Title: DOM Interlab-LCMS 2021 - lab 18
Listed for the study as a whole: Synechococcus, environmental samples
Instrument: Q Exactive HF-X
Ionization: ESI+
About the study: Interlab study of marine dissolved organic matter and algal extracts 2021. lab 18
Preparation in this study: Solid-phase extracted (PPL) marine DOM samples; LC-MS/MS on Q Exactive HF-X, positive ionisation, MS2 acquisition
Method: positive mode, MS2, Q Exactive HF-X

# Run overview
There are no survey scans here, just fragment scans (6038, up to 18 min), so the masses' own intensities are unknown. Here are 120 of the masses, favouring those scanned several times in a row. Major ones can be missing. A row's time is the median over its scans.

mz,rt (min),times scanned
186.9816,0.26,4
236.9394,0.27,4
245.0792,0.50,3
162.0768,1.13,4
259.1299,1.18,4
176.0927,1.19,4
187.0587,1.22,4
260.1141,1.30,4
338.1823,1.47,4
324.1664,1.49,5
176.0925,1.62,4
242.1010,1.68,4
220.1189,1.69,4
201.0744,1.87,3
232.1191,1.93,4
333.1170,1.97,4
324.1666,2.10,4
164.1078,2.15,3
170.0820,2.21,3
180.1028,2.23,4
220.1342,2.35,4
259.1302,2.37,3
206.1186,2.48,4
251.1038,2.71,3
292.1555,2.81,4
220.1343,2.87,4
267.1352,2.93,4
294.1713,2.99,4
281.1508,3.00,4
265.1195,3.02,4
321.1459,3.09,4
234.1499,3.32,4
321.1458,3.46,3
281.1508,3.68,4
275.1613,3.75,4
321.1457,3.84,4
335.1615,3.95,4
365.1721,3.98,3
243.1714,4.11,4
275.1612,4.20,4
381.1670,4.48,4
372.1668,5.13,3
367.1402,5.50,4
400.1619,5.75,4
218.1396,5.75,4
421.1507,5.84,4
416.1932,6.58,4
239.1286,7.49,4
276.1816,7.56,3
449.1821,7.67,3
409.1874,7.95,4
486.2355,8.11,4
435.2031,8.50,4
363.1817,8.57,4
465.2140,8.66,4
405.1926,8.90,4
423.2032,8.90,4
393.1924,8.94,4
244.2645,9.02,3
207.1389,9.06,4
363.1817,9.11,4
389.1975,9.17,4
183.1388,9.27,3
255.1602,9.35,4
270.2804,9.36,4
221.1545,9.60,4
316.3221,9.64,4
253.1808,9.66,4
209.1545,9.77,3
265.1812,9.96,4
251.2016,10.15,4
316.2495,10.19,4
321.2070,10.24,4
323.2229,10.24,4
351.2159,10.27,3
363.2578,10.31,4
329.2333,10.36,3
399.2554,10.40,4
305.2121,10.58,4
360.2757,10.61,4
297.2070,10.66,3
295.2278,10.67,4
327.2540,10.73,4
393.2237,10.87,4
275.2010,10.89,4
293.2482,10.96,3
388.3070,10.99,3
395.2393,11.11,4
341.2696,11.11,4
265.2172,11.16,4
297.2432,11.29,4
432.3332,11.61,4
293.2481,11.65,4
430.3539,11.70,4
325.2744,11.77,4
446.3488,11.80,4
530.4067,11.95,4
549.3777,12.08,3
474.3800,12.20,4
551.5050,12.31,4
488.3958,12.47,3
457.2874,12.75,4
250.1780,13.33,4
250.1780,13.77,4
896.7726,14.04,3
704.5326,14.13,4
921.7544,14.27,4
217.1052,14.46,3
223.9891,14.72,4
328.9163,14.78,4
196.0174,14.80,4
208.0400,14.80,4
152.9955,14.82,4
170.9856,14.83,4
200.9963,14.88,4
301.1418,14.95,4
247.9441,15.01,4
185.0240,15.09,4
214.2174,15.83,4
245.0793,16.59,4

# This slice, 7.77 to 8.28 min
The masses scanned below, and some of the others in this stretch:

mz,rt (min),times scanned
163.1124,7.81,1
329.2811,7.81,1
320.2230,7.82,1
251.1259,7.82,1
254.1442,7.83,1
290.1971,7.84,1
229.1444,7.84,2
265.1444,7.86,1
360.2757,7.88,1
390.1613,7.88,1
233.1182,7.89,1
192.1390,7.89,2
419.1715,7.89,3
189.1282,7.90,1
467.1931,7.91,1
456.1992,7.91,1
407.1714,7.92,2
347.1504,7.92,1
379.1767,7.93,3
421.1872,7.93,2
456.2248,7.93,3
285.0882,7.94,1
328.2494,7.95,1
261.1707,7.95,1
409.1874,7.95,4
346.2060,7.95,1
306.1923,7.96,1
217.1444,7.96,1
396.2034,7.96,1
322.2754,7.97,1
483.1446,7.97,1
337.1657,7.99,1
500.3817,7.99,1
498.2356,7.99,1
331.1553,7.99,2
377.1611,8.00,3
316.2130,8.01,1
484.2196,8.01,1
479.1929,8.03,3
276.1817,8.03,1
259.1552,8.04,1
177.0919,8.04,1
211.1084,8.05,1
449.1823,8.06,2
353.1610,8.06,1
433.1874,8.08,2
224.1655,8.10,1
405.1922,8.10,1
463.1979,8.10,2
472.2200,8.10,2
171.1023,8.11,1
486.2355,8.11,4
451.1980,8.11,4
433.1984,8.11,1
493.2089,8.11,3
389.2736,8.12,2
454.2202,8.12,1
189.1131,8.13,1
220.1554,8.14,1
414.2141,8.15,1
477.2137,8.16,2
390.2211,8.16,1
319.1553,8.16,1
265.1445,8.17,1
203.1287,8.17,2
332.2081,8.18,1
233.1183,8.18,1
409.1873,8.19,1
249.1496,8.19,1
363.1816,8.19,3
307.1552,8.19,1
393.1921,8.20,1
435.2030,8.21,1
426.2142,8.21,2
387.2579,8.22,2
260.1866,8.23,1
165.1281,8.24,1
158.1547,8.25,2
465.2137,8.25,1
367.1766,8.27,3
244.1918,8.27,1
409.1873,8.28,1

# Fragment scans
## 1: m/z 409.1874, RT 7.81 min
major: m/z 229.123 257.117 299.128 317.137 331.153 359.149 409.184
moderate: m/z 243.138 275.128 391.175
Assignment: Tentative composition C21H29O8+. (p = 0.81).
Fragment ions:
  409.184 C21H29O8+ precursor
  391.175 C21H27O7+ (loss of H2O)
  359.149 C20H23O6+
  331.153 C19H23O5+ (loss of C2H6O3)
  299.128 C18H19O4+
  275.128 C16H19O4+
  257.117 C16H17O3+
  243.138 C16H19O2+
  229.123 C15H17O2+

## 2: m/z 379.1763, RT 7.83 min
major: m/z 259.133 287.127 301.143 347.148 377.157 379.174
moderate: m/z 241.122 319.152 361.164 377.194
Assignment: Ion C20H27O7+, likely [M+H]+ of C20H26O7; structure open. (p = 0.96).
Fragment ions:
  379.174 C20H27O7+ precursor
  361.164 C20H25O6+ (loss of H2O)
  347.148 C19H23O6+ (loss of CH4O)
  301.143 C18H21O4+ (loss of C2H6O3)
  287.127 C17H19O4+ (loss of C3H8O3)
  259.133 C16H19O3+
  241.122 C16H17O2+

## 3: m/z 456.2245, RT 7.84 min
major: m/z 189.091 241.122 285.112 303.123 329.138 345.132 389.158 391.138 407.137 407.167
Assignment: Tentative composition C22H34NO9+. (p = 0.58).
Fragment ions:
  389.158 C21H25O7+
  345.132 C19H21O6+
  329.138 C19H21O5+
  241.122 C16H17O2+
  189.091 C12H13O2+

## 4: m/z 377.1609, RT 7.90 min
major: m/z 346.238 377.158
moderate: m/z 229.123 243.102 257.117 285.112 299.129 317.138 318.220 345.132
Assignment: Ion C20H25O7+, likely [M+H]+ of C20H24O7; structure open. (p = 0.83).
Fragment ions:
  377.158 C20H25O7+ precursor
  345.132 C19H21O6+ (loss of CH4O)
  317.138 C18H21O5+ (loss of C2H4O2)
  299.129 C18H19O4+ (loss of C2H6O3)
  285.112 C17H17O4+ (loss of C3H8O3)
  257.117 C16H17O3+
  243.102 C15H15O3+
  229.123 C15H17O2+

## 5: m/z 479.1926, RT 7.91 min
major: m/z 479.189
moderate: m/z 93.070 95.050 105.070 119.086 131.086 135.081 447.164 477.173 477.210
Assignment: Tentative composition C24H31O10+. (p = 0.79).
Possible structures for C24H30O10 [M+H]+ (probability):
  CC(=O)OC1CC(O)C(C)=CC2OC(=O)C3(C)OC23C(OC(C)=O)C2C(C)(O)C(=O)C=CC12C, p=10%
  other, p=90%
Fragment ions:
  479.189 C24H31O10+ precursor
  447.164 C23H27O9+ (loss of CH4O)
  135.081 C9H11O+
  131.086 C10H11+
  119.086 C9H11+
  105.070 C8H9+
  95.050 C6H7O+
  93.070 C7H9+

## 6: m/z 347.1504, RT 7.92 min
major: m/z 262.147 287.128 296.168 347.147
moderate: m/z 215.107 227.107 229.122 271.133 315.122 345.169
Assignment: Composition C19H23O6+; not identified further. May be an in-source fragment. (p = 1.00).
Fragment ions:
  347.147 C19H23O6+ precursor
  315.122 C18H19O5+ (loss of CH4O)
  287.128 C17H19O4+ (loss of C2H4O2)
  271.133 C17H19O3+ (loss of C2H4O3)
  229.122 C15H17O2+
  227.107 C15H15O2+
  215.107 C14H15O2+

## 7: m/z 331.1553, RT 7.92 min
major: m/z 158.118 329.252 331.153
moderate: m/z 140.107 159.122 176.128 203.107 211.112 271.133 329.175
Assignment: Composition C19H23O5+; not identified further. (p = 0.94).
Fragment ions:
  331.153 C19H23O5+ precursor
  271.133 C17H19O3+ (loss of C2H4O2)
  211.112 C15H15O+
  203.107 C13H15O2+

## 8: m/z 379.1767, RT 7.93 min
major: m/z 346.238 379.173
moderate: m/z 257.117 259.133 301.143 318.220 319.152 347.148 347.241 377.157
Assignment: Tentative composition C20H27O7+. (p = 0.81).
Fragment ions:
  379.173 C20H27O7+ precursor
  347.148 C19H23O6+ (loss of CH4O)
  301.143 C18H21O4+ (loss of C2H6O3)
  259.133 C16H19O3+
  257.117 C16H17O3+

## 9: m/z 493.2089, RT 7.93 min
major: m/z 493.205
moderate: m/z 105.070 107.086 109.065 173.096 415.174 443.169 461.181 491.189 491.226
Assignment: Tentative composition C25H33O10+. (p = 0.73).
Fragment ions:
  493.205 C25H33O10+ precursor
  461.181 C24H29O9+ (loss of CH4O)
  443.169 C24H27O8+
  415.174 C23H27O7+ (loss of C2H6O3)
  173.096 C12H13O+
  109.065 C7H9O+
  107.086 C8H11+
  105.070 C8H9+

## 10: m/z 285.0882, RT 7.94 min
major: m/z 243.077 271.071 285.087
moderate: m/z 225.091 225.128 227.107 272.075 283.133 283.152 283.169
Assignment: Ion C15H13N2O4+, likely [M+H]+ of C15H12N2O4; structure open. (p = 0.99).
Fragment ions:
  285.087 C15H13N2O4+ precursor
  271.071 C14H11N2O4+ (loss of CH2)
  243.077 C13H11N2O3+ (loss of C2H2O)

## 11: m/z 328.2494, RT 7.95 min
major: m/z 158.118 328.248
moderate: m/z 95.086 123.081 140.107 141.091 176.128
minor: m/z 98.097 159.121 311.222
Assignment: [M+H]+ of C18H33NO4; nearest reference CC(C)CC1NC(=O)CCCCCCCC(C)OC(=O)CC1O, or a close isomer.
Fragment ions:
  328.248 C18H34NO4+ precursor
  176.128 C8H18NO3+
  158.118 C8H16NO2+
  140.107 C8H14NO+
  123.081 C8H11O+

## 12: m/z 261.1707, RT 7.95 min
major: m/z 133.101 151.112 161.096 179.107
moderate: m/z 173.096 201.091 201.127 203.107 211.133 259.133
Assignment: Ion C13H25O5+, likely [M+H]+ of C13H24O5; structure open. (p = 0.95).
Fragment ions:
  211.133 C12H19O3+
  179.107 C11H15O2+
  173.096 C12H13O+
  161.096 C11H13O+
  151.112 C10H15O+
  133.101 C10H13+

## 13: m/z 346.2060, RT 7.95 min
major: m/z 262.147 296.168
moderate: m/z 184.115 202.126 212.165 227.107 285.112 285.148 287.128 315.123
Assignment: Tentative composition C17H32NO4S+.

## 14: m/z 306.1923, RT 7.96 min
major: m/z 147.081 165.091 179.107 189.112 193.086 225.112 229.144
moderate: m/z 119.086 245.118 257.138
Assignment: Ion C14H28NO6+, likely [M+NH4]+ of C14H24O6; structure open. (p = 0.99).
Fragment ions:
  257.138 C13H21O5+
  229.144 C12H21O4+ (loss of C2H7NO2)
  225.112 C12H17O4+
  193.086 C11H13O3+
  189.112 C9H17O4+
  179.107 C11H15O2+
  165.091 C10H13O2+
  147.081 C10H11O+
  119.086 C9H11+

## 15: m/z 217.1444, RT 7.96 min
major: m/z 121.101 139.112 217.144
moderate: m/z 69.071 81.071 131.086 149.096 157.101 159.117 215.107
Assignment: [M+H]+ of C11H20O4. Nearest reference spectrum 10-Methoxy-10-oxodecanoic acid, COC(=O)CCCCCCCCC(=O)O; the fit is partial, so an isomer is as likely.
Fragment ions:
  217.144 C11H21O4+ precursor
  149.096 C10H13O+
  139.112 C9H15O+ (loss of C2H6O3)
  131.086 C10H11+
  121.101 C9H13+
  81.071 C6H9+
  69.071 C5H9+

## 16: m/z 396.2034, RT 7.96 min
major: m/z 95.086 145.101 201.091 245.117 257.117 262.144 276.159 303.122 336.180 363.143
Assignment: Tentative composition C20H30NO7+. This ion alone may not settle the call. (p = 0.69).
Fragment ions:
  336.180 C18H26NO5+ (loss of C2H4O2)
  303.122 C17H19O5+
  276.159 C16H22NO3+
  262.144 C15H20NO3+
  245.117 C15H17O3+
  201.091 C13H13O2+
  145.101 C11H13+
  95.086 C7H11+

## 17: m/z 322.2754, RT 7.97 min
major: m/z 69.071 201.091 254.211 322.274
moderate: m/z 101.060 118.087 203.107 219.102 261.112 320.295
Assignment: Tentative composition C20H36NO2+.

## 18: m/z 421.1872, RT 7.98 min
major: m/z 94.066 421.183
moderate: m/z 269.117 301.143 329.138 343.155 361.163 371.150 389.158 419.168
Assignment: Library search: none. No confident formula. Small ions: 94.066 C6H8N+.

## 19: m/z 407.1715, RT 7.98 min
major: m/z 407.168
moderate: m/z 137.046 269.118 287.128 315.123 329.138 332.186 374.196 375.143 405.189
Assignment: Ion C21H27O8+, likely [M+H]+ of C21H26O8; structure open. (p = 0.81). Class: Prenol lipids.
Possible structures for C21H26O8 [M+H]+ (probability):
  Ailantinol A, COC(=O)C(C)C1CC(=O)OC2CC3C(C)=CC(=O)C(O)C3(C)C3C(=O)OCC213, p=45%
  COC(=O)CC1C(C)C(=O)OC2CC3C(C)=CC(=O)C(O)C3(C)C3C(=O)OCC213, p=3%
  other, p=52%
Fragment ions:
  407.168 C21H27O8+ precursor
  375.143 C20H23O7+ (loss of CH4O)
  329.138 C19H21O5+ (loss of C2H6O3)
  315.123 C18H19O5+ (loss of C3H8O3)
  287.128 C17H19O4+
  269.118 C17H17O3+

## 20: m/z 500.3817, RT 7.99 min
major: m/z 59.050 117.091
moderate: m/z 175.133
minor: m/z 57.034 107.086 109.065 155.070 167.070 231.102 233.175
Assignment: [M+NH4]+ of C24H50O9, probably PPG (8), CC(O)COC(C)COC(C)COC(C)COC(C)COC(C)COC(C)COC(C)CO. (p = 0.83). Class: Organooxygen compounds.
Possible structures for C24H50O9 [M+NH4]+ (probability):
  PPG (8), CC(O)COC(C)COC(C)COC(C)COC(C)COC(C)COC(C)COC(C)CO, p=83%
  other, p=17%
Fragment ions:
  233.175 C12H25O4+
  175.133 C9H19O3+
  167.070 C9H11O3+
  155.070 C8H11O3+
  117.091 C6H13O2+
  109.065 C7H9O+
  107.086 C8H11+
  59.050 C3H7O+
  57.034 C3H5O+

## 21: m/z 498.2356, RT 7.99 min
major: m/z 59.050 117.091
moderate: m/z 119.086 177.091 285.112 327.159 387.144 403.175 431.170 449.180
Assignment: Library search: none. No confident formula. Small ions: 119.086 C9H11+, 59.050 C3H7O+.

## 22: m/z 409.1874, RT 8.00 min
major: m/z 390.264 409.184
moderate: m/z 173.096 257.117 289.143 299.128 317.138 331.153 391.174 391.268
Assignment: Ion C21H29O8+, likely [M+H]+ of C21H28O8; structure open. (p = 0.92).
Fragment ions:
  409.184 C21H29O8+ precursor
  391.174 C21H27O7+ (loss of H2O)
  331.153 C19H23O5+ (loss of C2H6O3)
  317.138 C18H21O5+ (loss of C3H8O3)
  299.128 C18H19O4+
  289.143 C17H21O4+
  257.117 C16H17O3+
  173.096 C12H13O+

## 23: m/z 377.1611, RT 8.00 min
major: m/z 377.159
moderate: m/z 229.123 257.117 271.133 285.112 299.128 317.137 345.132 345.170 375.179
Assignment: Ion C20H25O7+, likely [M+H]+ of C20H24O7; structure open. (p = 0.86).
Fragment ions:
  377.159 C20H25O7+ precursor
  345.132 C19H21O6+ (loss of CH4O)
  317.137 C18H21O5+ (loss of C2H4O2)
  299.128 C18H19O4+ (loss of C2H6O3)
  285.112 C17H17O4+ (loss of C3H8O3)
  271.133 C17H19O3+
  257.117 C16H17O3+
  229.123 C15H17O2+

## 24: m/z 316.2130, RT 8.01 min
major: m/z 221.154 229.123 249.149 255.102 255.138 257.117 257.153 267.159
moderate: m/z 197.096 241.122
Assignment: Ion C16H30NO5+, likely [M+NH4]+ of C16H26O5; structure open. Some main peaks are unassigned, so the spectrum may be mixed.

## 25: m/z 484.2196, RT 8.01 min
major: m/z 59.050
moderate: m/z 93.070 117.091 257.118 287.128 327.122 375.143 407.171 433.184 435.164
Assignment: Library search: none. Candidate ion formulas, none certain: C23H34NO10+, score 0.71. If right, neutral C23H30O10, [M+NH4]+. If C23H34NO10+: fragment formulas: 435.164 C22H27O9+, 407.171 C21H27O8+, 375.143 C20H23O7+, 287.128 C17H19O4+, 257.118 C16H17O3+, 117.091 C6H13O2+, 93.070 C7H9+, 59.050 C3H7O+.

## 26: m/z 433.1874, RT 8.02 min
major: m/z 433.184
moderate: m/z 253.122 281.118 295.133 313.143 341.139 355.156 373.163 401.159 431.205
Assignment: [M+H]+ of C23H28O8; best candidate, uncertain: Salvinorin A, COC(=O)C1CC(OC(C)=O)C(=O)C2C1(C)CCC1C(=O)OC(c3ccoc3)CC12C. (p = 0.61).
Possible structures for C23H28O8 [M+H]+ (probability):
  Salvinorin A, COC(=O)C1CC(OC(C)=O)C(=O)C2C1(C)CCC1C(=O)OC(c3ccoc3)CC12C, p=61%
  COC(=O)C1CC(OC(C)=O)C(=O)C2C1(C)CCC1C(=O)OC(c3ccco3)CC12C, p=6%
  COCC1OC(=O)C2=COC3C(=O)C4C5CCC(=O)C5(C)CC(OC(C)=O)C4C1(C)C23, p=4%
  C=C(C)C1CC=C2C(=O)OC(CC(C)(O)C=C3C=C(C=O)C(OC)(C1)O3)C2OC(C)=O (in silico), p=3%
  other, p=26%
Fragment ions:
  433.184 C23H29O8+ precursor
  401.159 C22H25O7+ (loss of CH4O)
  373.163 C21H25O6+ (loss of C2H4O2)
  355.156 C21H23O5+ (loss of C2H6O3)
  341.139 C20H21O5+ (loss of C3H8O3)
  313.143 C19H21O4+
  295.133 C19H19O3+
  281.118 C18H17O3+
  253.122 C17H17O2+

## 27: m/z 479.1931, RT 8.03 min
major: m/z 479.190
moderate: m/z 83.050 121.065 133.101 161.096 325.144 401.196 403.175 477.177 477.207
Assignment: Tentative composition C24H31O10+. (p = 0.75).
Fragment ions:
  479.190 C24H31O10+ precursor
  403.175 C22H27O7+ (loss of C2H4O3)
  401.196 C23H29O6+ (loss of CH2O4)
  325.144 C20H21O4+
  161.096 C11H13O+
  133.101 C10H13+
  121.065 C8H9O+
  83.050 C5H7O+

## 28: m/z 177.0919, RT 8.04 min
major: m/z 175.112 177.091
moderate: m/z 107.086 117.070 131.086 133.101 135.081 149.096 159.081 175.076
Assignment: Composition C11H13O2+; not identified further. (p = 0.99).
Fragment ions:
  177.091 C11H13O2+ precursor
  159.081 C11H11O+ (loss of H2O)
  149.096 C10H13O+ (loss of CO)
  135.081 C9H11O+ (loss of C2H2O)
  133.101 C10H13+ (loss of CO2)
  131.086 C10H11+ (loss of CH2O2)
  117.070 C9H9+ (loss of C2H4O2)
  107.086 C8H11+ (loss of C3H2O2)

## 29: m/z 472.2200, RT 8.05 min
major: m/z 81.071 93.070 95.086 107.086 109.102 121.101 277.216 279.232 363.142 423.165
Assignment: Tentative composition C22H34NO10+. This spectrum alone may not be enough to confirm it. (p = 0.52).
Fragment ions:
  423.165 C21H27O9+
  279.232 C18H31O2+
  277.216 C18H29O2+
  121.101 C9H13+
  109.102 C8H13+
  107.086 C8H11+
  95.086 C7H11+
  93.070 C7H9+
  81.071 C6H9+

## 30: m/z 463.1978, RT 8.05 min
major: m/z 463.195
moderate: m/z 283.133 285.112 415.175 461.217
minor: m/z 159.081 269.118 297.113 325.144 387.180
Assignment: Tentative composition C24H31O9+. (p = 0.54).
Fragment ions:
  463.195 C24H31O9+ precursor
  415.175 C23H27O7+ (loss of CH4O2)
  387.180 C22H27O6+ (loss of C2H4O3)
  325.144 C20H21O4+
  297.113 C18H17O4+
  285.112 C17H17O4+
  283.133 C18H19O3+
  269.118 C17H17O3+
  159.081 C11H11O+

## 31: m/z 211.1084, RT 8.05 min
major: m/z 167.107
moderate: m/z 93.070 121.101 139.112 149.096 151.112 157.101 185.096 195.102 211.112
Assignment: Tentative composition C10H15N2O3+.

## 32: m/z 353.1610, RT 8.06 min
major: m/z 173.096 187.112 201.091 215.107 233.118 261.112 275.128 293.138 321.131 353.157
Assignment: Ion C18H25O7+, likely [M+H]+ of C18H24O7; structure open. (p = 0.91).
Fragment ions:
  353.157 C18H25O7+ precursor
  293.138 C16H21O5+ (loss of C2H4O2)
  275.128 C16H19O4+ (loss of C2H6O3)
  261.112 C15H17O4+ (loss of C3H8O3)
  233.118 C14H17O3+
  215.107 C14H15O2+
  201.091 C13H13O2+
  187.112 C13H15O+
  173.096 C12H13O+

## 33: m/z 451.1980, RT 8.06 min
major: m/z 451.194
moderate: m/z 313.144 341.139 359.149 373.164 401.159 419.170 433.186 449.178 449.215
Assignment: Tentative composition C23H31O9+. (p = 0.79).
Fragment ions:
  451.194 C23H31O9+ precursor
  433.186 C23H29O8+ (loss of H2O)
  419.170 C22H27O8+ (loss of CH4O)
  401.159 C22H25O7+
  373.164 C21H25O6+ (loss of C2H6O3)
  359.149 C20H23O6+ (loss of C3H8O3)
  341.139 C20H21O5+
  313.144 C19H21O4+

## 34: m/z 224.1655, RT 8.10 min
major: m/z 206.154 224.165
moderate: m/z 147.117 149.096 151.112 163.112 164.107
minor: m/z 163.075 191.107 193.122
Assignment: Composition C13H22NO2+; not identified further. (p = 0.99).
Fragment ions:
  224.165 C13H22NO2+ precursor
  206.154 C13H20NO+ (loss of H2O)
  193.122 C12H17O2+ (loss of CH5N)
  164.107 C10H14NO+ (loss of C3H8O)
  163.112 C11H15O+ (loss of C2H7NO)
  151.112 C10H15O+ (loss of C3H7NO)
  149.096 C10H13O+ (loss of C3H9NO)
  147.117 C11H15+ (loss of C2H7NO2)

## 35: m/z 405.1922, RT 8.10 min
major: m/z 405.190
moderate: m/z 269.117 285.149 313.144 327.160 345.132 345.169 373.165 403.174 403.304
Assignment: Ion C22H29O7+, likely [M+H]+ of C22H28O7; structure open. (p = 0.94).
Fragment ions:
  405.190 C22H29O7+ precursor
  373.165 C21H25O6+ (loss of CH4O)
  345.169 C20H25O5+ (loss of C2H4O2)
  345.132 C19H21O6+ (loss of C3H8O)
  327.160 C20H23O4+ (loss of C2H6O3)
  313.144 C19H21O4+ (loss of C3H8O3)
  285.149 C18H21O3+
  269.117 C17H17O3+

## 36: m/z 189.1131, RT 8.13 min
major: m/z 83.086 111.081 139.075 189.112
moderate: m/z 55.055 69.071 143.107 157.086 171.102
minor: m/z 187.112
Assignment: Composition C9H17O4+; not identified further. (p = 1.00).
Fragment ions:
  189.112 C9H17O4+ precursor
  171.102 C9H15O3+ (loss of H2O)
  157.086 C8H13O3+ (loss of CH4O)
  143.107 C8H15O2+ (loss of CH2O2)
  139.075 C8H11O2+
  111.081 C7H11O+ (loss of C2H6O3)
  83.086 C6H11+
  69.071 C5H9+
  55.055 C4H7+

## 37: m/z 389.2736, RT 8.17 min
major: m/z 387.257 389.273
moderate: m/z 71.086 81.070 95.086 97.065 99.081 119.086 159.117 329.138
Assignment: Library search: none. Candidate ion formulas, none certain: C21H41O4S+, score 0.17. Small ions: 159.117 C12H15+, 119.086 C9H11+, 99.081 C6H11O+, 97.065 C6H9O+, 95.086 C7H11+, 81.070 C6H9+, 71.086 C5H11+.

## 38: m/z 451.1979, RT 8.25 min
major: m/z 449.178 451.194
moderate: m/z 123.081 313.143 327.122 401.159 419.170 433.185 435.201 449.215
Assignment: Tentative composition C23H31O9+. (p = 0.81).
Fragment ions:
  451.194 C23H31O9+ precursor
  433.185 C23H29O8+ (loss of H2O)
  419.170 C22H27O8+ (loss of CH4O)
  401.159 C22H25O7+
  313.143 C19H21O4+
  123.081 C8H11O+

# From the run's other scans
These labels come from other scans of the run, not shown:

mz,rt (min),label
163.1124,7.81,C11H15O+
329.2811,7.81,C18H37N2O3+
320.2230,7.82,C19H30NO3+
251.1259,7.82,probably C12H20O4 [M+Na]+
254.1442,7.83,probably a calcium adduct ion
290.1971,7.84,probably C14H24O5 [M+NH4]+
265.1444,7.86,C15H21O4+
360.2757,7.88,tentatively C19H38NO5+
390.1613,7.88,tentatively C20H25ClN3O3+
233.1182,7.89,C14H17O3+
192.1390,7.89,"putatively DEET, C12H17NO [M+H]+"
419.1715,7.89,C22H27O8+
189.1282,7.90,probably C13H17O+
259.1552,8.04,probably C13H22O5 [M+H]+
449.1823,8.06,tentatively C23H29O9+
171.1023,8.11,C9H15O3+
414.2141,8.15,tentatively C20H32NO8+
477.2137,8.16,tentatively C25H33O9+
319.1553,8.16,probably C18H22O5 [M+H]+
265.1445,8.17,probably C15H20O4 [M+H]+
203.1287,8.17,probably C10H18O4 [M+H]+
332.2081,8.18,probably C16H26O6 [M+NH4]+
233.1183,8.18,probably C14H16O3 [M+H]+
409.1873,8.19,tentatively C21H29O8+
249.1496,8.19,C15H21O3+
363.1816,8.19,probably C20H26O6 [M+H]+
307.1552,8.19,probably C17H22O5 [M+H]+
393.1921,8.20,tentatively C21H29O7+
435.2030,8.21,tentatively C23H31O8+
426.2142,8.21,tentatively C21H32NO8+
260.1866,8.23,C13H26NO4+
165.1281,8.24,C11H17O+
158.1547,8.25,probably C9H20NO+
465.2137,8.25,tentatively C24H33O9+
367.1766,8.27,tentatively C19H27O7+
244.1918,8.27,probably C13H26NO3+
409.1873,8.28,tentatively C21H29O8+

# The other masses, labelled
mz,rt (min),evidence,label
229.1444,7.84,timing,probably [M+H]+ of the molecule that gives 251.1259 (C12H20O4)
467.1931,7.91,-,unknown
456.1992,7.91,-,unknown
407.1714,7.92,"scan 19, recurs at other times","probably C21H26O8 [M+H]+ (perhaps background, or a peak's tail)"
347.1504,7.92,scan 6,C19H23O6+
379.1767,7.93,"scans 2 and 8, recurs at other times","probably C20H26O7 [M+H]+ (perhaps background, or a peak's tail)"
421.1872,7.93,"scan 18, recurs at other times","unknown (perhaps background, or a peak's tail)"
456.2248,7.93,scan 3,tentatively C22H34NO9+
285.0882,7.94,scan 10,probably C15H12N2O4 [M+H]+
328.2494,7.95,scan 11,"tentatively CC(C)CC1NC(=O)CCCCCCCC(C)OC(=O)CC1O or an isomer, C18H33NO4 [M+H]+"
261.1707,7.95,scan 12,probably C13H24O5 [M+H]+
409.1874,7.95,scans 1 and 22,probably C21H28O8 [M+H]+
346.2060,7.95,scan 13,tentatively C17H32NO4S+
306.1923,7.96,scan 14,probably C14H24O6 [M+NH4]+
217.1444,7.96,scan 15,"tentatively 10-Methoxy-10-oxodecanoic acid or an isomer, C11H20O4 [M+H]+, usually a lab contaminant"
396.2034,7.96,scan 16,tentatively C20H30NO7+
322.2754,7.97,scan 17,tentatively C20H36NO2+
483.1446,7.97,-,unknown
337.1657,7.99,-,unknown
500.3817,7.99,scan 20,"likely PPG (8), C24H50O9 [M+NH4]+, usually a lab contaminant"
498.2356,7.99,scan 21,unknown
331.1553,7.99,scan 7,C19H23O5+
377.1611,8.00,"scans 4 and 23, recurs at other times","probably C20H24O7 [M+H]+ (perhaps background, or a peak's tail)"
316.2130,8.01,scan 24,probably C16H26O5 [M+NH4]+ (the spectrum may be mixed)
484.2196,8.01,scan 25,unknown
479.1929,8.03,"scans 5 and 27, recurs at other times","tentatively C24H31O10+ (perhaps background, or a peak's tail)"
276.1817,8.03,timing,probably [M+NH4]+ of the molecule that gives 259.1552 (C13H22O5)
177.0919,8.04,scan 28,C11H13O2+
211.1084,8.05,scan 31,tentatively C10H15N2O3+
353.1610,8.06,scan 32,probably C18H24O7 [M+H]+
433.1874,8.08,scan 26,"tentatively Salvinorin A, C23H28O8 [M+H]+"
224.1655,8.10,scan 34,C13H22NO2+
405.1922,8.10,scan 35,probably C22H28O7 [M+H]+
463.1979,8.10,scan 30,tentatively C24H31O9+
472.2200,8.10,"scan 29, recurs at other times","tentatively C22H34NO10+ (perhaps background, or a peak's tail)"
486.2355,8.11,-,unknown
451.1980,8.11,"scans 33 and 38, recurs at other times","tentatively C23H31O9+ (perhaps background, or a peak's tail)"
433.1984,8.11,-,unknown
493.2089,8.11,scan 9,tentatively C25H33O10+
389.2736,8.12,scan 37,unknown
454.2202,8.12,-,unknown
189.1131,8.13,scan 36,C9H17O4+
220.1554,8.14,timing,probably [M+NH4]+ of the molecule that gives 203.1287 (C10H18O4)
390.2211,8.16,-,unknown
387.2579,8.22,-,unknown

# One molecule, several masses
- At 7.82 min, 2 masses probably come from one molecule, C12H20O4: 251.1259 [M+Na]+ and 229.1444 [M+H]+.
- At 8.04 min, 2 masses probably come from one molecule, C13H22O5: 259.1552 [M+H]+ and 276.1817 [M+NH4]+.
- At 8.17 min, 2 masses probably come from one molecule, C10H18O4: 203.1287 [M+H]+ and 220.1554 [M+NH4]+.